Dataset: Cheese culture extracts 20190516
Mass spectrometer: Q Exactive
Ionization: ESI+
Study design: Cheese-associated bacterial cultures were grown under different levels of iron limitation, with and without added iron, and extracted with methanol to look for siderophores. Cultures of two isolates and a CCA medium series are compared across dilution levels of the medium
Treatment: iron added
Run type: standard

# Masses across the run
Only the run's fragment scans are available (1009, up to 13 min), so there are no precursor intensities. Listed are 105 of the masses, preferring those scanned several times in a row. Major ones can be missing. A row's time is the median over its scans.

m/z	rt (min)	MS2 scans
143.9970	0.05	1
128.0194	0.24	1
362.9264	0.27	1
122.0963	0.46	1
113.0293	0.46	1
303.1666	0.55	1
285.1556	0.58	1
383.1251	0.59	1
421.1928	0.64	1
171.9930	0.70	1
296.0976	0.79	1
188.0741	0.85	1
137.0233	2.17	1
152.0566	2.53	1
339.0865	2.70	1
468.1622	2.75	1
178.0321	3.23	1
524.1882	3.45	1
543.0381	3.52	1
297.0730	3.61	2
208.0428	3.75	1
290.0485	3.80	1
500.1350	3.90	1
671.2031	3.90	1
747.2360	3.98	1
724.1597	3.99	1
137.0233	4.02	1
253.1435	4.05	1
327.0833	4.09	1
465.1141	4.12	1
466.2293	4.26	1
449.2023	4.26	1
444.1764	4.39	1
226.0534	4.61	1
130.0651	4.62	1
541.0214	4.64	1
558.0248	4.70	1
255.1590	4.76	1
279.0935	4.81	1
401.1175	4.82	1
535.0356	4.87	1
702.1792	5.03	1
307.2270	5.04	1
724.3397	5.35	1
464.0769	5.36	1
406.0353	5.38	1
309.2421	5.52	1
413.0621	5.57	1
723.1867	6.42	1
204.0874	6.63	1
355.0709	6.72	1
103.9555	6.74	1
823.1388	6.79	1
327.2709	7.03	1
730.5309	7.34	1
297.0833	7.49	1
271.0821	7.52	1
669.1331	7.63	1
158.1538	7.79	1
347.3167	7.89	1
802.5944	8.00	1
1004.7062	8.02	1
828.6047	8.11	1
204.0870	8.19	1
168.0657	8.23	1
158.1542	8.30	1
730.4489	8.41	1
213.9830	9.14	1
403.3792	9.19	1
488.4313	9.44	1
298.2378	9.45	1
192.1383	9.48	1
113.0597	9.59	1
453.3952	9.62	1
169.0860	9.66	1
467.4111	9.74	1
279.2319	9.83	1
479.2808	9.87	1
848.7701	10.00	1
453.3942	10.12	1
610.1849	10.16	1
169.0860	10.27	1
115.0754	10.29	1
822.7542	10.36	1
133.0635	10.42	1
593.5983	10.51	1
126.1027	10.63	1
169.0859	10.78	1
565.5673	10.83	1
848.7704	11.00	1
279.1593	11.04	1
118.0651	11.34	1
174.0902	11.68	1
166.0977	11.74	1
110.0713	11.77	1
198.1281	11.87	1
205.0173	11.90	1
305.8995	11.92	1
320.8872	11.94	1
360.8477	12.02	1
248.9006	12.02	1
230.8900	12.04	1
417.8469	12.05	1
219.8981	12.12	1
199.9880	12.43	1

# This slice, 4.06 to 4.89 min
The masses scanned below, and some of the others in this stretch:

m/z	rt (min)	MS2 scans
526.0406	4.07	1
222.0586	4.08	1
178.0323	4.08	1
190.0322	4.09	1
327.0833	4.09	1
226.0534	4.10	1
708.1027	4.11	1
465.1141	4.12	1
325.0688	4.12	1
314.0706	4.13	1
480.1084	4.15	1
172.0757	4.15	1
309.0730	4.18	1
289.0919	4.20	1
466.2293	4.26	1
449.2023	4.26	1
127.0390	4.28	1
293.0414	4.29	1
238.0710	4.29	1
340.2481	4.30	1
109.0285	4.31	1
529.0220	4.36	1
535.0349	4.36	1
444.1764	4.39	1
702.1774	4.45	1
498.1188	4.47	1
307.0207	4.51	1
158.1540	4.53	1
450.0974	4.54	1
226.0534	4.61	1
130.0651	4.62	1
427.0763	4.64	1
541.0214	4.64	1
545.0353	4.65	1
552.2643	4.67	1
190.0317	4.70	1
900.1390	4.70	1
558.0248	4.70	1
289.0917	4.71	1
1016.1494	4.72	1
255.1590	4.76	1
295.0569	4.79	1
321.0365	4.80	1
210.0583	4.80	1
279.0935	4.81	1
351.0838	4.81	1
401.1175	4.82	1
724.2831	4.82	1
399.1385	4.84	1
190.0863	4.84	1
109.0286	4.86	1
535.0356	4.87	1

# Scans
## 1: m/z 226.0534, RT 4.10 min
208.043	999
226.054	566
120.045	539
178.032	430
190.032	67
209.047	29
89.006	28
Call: C10H12NO3S+; most likely C10H11NO3S as [M+H]+. No structure assigned.
Candidates for C10H11NO3S [M+H]+, with the chance of each: OCC1N=C(c2ccccc2O)SC1O (in silico), p=0.05; Oc1ccccc1C1=NC(C(O)O)CS1 (in silico), p=0.04; OCC1(O)CSC(c2ccccc2O)=N1 (in silico), p=0.03; something else, p=0.88
Fragment ions: 226.054 precursor; 208.043 C10H10NO2S+; 190.032 C10H8NOS+; 178.032 C9H8NOS+; 120.045 C7H6NO+

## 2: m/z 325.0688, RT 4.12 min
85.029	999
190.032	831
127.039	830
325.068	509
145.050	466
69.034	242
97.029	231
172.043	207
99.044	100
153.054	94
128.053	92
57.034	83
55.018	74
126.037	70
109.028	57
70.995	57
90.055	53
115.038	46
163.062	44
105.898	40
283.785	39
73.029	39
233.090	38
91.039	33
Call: Small ions: 127.039 C6H7O3+, 109.028 C6H5O2+, 99.044 C5H7O2+, 97.029 C5H5O2+, 90.055 C3H8NO2+, 85.029 C4H5O2+, 69.034 C4H5O+, 57.034 C3H5O+, 55.018 C3H3O+. No confident formula. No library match.

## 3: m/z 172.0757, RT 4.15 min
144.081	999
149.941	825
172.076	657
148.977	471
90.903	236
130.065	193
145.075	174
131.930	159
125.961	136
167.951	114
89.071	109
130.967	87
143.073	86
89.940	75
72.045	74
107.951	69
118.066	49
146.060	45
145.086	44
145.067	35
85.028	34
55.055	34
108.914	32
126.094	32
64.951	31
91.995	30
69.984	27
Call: Tentative composition C11H10NO+. Much of the strong signal is not assigned to this ion.

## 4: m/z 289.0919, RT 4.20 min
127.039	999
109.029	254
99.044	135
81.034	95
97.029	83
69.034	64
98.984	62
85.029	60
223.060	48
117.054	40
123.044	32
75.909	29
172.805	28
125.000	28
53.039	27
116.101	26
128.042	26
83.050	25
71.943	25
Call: The ion is C12H17O8+.
Fragment ions: 223.060 C11H11O5+; 127.039 C6H7O3+; 109.029 C6H5O2+; 99.044 C5H7O2+; 97.029 C5H5O2+; 85.029 C4H5O2+; 81.034 C5H5O+; 69.034 C4H5O+

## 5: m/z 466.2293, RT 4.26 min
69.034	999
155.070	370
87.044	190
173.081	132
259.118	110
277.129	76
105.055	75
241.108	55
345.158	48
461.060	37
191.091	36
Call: [M+NH4]+ of C20H32O11; best candidate, uncertain: CC(O)CC(=O)OC(C)CC(=O)OC(C)CC(=O)OC(C)CC(=O)OC(C)CC(=O)O. Class: Carboxylic acids and derivatives.
Candidates for C20H32O11 [M+NH4]+, with the chance of each: CC(O)CC(=O)OC(C)CC(=O)OC(C)CC(=O)OC(C)CC(=O)OC(C)CC(=O)O, p=0.68; something else, p=0.32
Fragment ions: 277.129 C12H21O7+; 259.118 C12H19O6+; 241.108 C12H17O5+; 173.081 C8H13O4+; 155.070 C8H11O3+; 105.055 C4H9O3+; 87.044 C4H7O2+; 69.034 C4H5O+

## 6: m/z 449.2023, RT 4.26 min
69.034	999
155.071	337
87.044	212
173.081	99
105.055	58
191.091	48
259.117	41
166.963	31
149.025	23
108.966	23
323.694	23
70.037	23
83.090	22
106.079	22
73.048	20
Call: Comes out with scan 5, and together they fit one molecule, C20H32O11, as [M+NH4]+ there and [M+H]+ here. [M+H]+ of C20H32O11, probably CC(O)CC(=O)OC(C)CC(=O)OC(C)CC(=O)OC(C)CC(=O)OC(C)CC(=O)O. Class: Carboxylic acids and derivatives.
Candidates for C20H32O11 [M+H]+, with the chance of each: CC(O)CC(=O)OC(C)CC(=O)OC(C)CC(=O)OC(C)CC(=O)OC(C)CC(=O)O, p=0.76; something else, p=0.24
Fragment ions: 191.091 C8H15O5+; 173.081 C8H13O4+; 155.071 C8H11O3+; 105.055 C4H9O3+; 87.044 C4H7O2+; 69.034 C4H5O+

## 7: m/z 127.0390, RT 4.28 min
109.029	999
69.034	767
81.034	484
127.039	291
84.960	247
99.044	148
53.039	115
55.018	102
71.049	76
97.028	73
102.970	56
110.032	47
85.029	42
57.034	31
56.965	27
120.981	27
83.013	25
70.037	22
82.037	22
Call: The ion is C6H7O3+. Possibly formed in the source.
Fragment ions: 127.039 precursor; 109.029 C6H5O2+; 99.044 C5H7O2+; 97.028 C5H5O2+; 85.029 C4H5O2+; 81.034 C5H5O+; 71.049 C4H7O+; 69.034 C4H5O+; 55.018 C3H3O+; 53.039 C4H5+

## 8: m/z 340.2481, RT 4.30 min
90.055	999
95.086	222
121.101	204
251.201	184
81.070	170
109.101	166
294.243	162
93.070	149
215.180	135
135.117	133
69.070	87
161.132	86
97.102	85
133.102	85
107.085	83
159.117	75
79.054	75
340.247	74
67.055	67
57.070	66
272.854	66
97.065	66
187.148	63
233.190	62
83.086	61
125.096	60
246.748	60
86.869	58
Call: A weak lead: FA 16:2;O amide of alanine, C19H33NO4, [M+H]+.
Fragment ions: 340.247 precursor; 294.243 C18H32NO2+; 251.201 C16H27O2+; 233.190 C16H25O+; 215.180 C16H23+; 161.132 C12H17+; 159.117 C12H15+; 135.117 C10H15+; 133.102 C10H13+; 125.096 C8H13O+; 121.101 C9H13+; 109.101 C8H13+; 107.085 C8H11+; 97.102 C7H13+; 97.065 C6H9O+; 95.086 C7H11+; 93.070 C7H9+; 90.055 C3H8NO2+; 83.086 C6H11+; 81.070 C6H9+; 79.054 C6H7+; 69.070 C5H9+; 67.055 C5H7+; 57.070 C4H9+

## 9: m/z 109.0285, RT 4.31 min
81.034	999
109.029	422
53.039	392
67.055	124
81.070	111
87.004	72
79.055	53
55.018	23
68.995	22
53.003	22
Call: The ion is C6H5O2+.
Candidates, with the chance of each: 1,4-benzoquinone, O=C1C=CC(=O)C=C1 as [M+H]+, p=0.27; 5-Hydroxymethyl-2-furancarboxaldehyde, O=Cc1ccc(CO)o1 as [M+H-H2O]+, p=0.10; 1,2-Benzoquinone, O=C1C=CC=CC1=O as [M+H]+, p=0.06; something else, p=0.57
Fragment ions: 109.029 precursor; 81.034 C5H5O+; 53.039 C4H5+

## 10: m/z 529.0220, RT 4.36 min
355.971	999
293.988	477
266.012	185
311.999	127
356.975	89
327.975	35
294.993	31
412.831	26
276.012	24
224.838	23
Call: Tentative formulas, best first: C19H17N2O12S2+, score 0.14. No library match.

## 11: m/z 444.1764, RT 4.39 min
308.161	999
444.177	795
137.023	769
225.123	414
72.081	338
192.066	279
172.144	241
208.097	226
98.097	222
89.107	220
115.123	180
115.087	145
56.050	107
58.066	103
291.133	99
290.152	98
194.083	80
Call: [M+H]+ of C22H25N3O7, probably Photobactin, CC1OC(c2cccc(O)c2O)=NC1C(=O)NCCCCNC(=O)c1cccc(O)c1O. Class: Benzene and substituted derivatives.
Candidates for C22H25N3O7 [M+H]+, with the chance of each: Photobactin, CC1OC(c2cccc(O)c2O)=NC1C(=O)NCCCCNC(=O)c1cccc(O)c1O, p=0.73; something else, p=0.27
Fragment ions: 444.177 precursor; 308.161 C15H22N3O4+ (piece *NCCCCNC(=O)C1N=C(c2cccc(O)c2O)OC1C); 225.123 C11H17N2O3+ (piece *NCCCCNC(=O)c1cccc(O)c1O); 208.097 C11H14NO3+ (piece *CCCCNC(=O)c1cccc(O)c1O); 192.066 C10H10NO3+; 172.144 C8H18N3O+; 137.023 C7H5O3+ (piece *C(=O)c1cccc(O)c1O); 115.123 C6H15N2+; 115.087 C5H11N2O+; 98.097 C6H12N+; 89.107 C4H13N2+; 72.081 C4H10N+; 58.066 C3H8N+; 56.050 C3H6N+

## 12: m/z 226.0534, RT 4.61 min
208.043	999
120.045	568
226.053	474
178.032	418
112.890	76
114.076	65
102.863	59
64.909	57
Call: C10H12NO3S+; most likely C10H11NO3S as [M+H]+. No structure assigned.
Candidates for C10H11NO3S [M+H]+, with the chance of each: OCC1N=C(c2ccccc2O)SC1O (in silico), p=0.05; Oc1ccccc1C1=NC(C(O)O)CS1 (in silico), p=0.04; OCC1(O)CSC(c2ccccc2O)=N1 (in silico), p=0.03; something else, p=0.88
Fragment ions: 226.053 precursor; 208.043 C10H10NO2S+; 178.032 C9H8NOS+; 120.045 C7H6NO+

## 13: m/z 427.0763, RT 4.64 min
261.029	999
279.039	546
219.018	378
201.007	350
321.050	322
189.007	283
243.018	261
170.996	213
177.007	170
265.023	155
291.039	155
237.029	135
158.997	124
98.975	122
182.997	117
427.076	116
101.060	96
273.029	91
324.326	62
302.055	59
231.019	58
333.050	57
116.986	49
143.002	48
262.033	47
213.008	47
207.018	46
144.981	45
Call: Losses from the precursor: C6H10O5 to 265.023. Small ions: 101.060 C5H9O2+. No confident formula. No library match.

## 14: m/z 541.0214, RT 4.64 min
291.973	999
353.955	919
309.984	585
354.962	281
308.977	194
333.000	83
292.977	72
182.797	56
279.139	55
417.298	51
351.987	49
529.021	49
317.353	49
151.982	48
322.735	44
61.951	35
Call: Likely inorganic or metal-containing ion.

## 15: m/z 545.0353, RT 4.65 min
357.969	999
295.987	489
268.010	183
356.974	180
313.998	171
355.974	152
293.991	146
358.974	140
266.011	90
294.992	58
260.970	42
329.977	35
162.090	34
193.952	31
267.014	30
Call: Likely inorganic or metal-containing ion.

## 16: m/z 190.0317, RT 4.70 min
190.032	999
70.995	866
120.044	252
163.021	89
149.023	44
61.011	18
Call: Tentatively Aeruginol, OCc1csc(-c2ccccc2O)n1 or a related isomer (C10H9NO2S, [M+H-H2O]+).
Candidates for C10H9NO2S [M+H-H2O]+, with the chance of each: Aeruginol, OCc1csc(-c2ccccc2O)n1, p=0.46; something else, p=0.54
Fragment ions: 190.032 precursor; 163.021 C9H7OS+; 120.044 C7H6NO+; 70.995 C3H3S+

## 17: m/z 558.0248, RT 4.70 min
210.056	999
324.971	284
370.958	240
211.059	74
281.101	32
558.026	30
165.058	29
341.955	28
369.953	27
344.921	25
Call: No confident formula. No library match.

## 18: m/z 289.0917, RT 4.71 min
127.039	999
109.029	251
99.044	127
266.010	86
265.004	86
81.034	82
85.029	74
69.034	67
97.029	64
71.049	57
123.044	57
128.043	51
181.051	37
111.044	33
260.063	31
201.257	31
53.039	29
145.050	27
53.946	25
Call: The ion is C12H17O8+.
Fragment ions: 127.039 C6H7O3+; 123.044 C7H7O2+; 109.029 C6H5O2+; 99.044 C5H7O2+; 97.029 C5H5O2+; 85.029 C4H5O2+; 81.034 C5H5O+; 71.049 C4H7O+; 69.034 C4H5O+

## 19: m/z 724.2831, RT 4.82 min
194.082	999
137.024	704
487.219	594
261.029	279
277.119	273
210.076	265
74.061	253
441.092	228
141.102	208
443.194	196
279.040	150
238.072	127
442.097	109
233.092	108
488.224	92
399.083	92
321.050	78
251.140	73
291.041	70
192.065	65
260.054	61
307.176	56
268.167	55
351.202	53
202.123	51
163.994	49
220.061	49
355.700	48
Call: Tentative composition C35H42N5O12+.
Fragment ions: 443.194 C22H27N4O6+; 399.083 C19H15N2O8+; 277.119 C14H17N2O4+; 251.140 C13H19N2O3+; 238.072 C12H8N5O+; 233.092 C12H13N2O3+; 220.061 C11H10NO4+; 210.076 C10H12NO4+; 202.123 C13H16NO+; 194.082 C10H12NO3+; 192.065 C10H10NO3+; 141.102 C7H13N2O+; 137.024 C7H5O3+; 74.061 C3H8NO+

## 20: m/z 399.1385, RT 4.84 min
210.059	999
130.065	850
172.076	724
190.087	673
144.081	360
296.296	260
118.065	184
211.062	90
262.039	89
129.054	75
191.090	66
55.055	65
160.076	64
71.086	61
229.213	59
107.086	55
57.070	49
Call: Small ions: 144.081 C10H10N+, 130.065 C9H8N+, 129.054 C6H9O3+, 118.065 C8H8N+, 71.086 C5H11+. No confident formula. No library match.

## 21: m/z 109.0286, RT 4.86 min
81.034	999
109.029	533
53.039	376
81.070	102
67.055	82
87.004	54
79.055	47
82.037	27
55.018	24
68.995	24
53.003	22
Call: The ion is C6H5O2+.
Candidates, with the chance of each: 1,4-benzoquinone, O=C1C=CC(=O)C=C1 as [M+H]+, p=0.27; 5-Hydroxymethyl-2-furancarboxaldehyde, O=Cc1ccc(CO)o1 as [M+H-H2O]+, p=0.10; 1,2-Benzoquinone, O=C1C=CC=CC1=O as [M+H]+, p=0.06; something else, p=0.57
Fragment ions: 109.029 precursor; 81.034 C5H5O+; 53.039 C4H5+

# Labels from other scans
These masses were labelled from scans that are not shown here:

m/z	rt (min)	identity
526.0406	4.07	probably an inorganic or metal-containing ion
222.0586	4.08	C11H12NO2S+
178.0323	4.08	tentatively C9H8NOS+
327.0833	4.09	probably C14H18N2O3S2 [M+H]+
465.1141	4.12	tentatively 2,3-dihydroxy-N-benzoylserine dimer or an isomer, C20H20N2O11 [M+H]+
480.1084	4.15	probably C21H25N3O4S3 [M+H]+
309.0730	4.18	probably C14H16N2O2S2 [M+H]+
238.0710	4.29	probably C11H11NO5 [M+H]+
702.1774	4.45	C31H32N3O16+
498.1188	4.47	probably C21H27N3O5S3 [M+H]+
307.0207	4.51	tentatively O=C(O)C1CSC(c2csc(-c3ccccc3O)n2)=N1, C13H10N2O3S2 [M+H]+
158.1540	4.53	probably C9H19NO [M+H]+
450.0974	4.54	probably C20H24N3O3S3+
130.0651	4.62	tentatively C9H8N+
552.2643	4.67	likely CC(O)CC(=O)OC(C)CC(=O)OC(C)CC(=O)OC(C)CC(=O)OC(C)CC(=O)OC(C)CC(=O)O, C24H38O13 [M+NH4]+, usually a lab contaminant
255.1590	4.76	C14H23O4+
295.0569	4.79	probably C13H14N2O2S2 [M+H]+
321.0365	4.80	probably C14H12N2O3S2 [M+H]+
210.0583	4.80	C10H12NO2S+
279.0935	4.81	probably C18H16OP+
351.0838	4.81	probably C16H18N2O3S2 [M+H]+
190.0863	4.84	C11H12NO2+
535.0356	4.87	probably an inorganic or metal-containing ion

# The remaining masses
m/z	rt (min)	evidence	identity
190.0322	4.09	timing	probably [M+H-2H2O]+ of the molecule that gives 226.0534 (C10H11NO3S)
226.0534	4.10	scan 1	probably C10H11NO3S [M+H]+
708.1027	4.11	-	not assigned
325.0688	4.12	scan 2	not assigned
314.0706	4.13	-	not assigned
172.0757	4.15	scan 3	tentatively C11H10NO+ (the spectrum may be mixed)
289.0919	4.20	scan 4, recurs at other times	C12H17O8+ (perhaps background, or a peak's tail)
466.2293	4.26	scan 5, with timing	probably [M+NH4]+ of the molecule that gives 449.2023 (C20H32O11)
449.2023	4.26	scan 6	likely CC(O)CC(=O)OC(C)CC(=O)OC(C)CC(=O)OC(C)CC(=O)OC(C)CC(=O)O, C20H32O11 [M+H]+
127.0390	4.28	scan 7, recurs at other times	C6H7O3+ (perhaps background, or a peak's tail)
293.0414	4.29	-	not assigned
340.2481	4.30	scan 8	tentatively FA 16:2;O amide of alanine, C19H33NO4 [M+H]+
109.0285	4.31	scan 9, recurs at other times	C6H5O2+ (perhaps background, or a peak's tail)
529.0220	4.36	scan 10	not assigned
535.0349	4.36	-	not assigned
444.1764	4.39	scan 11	likely Photobactin, C22H25N3O7 [M+H]+
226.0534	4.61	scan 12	probably C10H11NO3S [M+H]+
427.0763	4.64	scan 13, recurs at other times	not assigned (perhaps background, or a peak's tail)
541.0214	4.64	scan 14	probably an inorganic or metal-containing ion
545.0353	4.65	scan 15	probably an inorganic or metal-containing ion
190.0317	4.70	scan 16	tentatively Aeruginol or an isomer, C10H9NO2S [M+H-H2O]+
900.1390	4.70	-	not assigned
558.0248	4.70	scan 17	not assigned
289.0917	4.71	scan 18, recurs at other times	C12H17O8+ (perhaps background, or a peak's tail)
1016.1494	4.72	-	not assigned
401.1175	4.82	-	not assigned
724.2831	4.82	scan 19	tentatively C35H42N5O12+
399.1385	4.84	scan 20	not assigned
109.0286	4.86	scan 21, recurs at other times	C6H5O2+ (perhaps background, or a peak's tail)

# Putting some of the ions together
- At 4.10 min, 2 masses probably come from one molecule, C10H11NO3S: 226.0534 [M+H]+ and 190.0322 [M+H-2H2O]+.
- At 4.26 min, 2 masses probably come from one molecule, likely CC(O)CC(=O)OC(C)CC(=O)OC(C)CC(=O)OC(C)CC(=O)OC(C)CC(=O)O (C20H32O11): 449.2023 [M+H]+ and 466.2293 [M+NH4]+.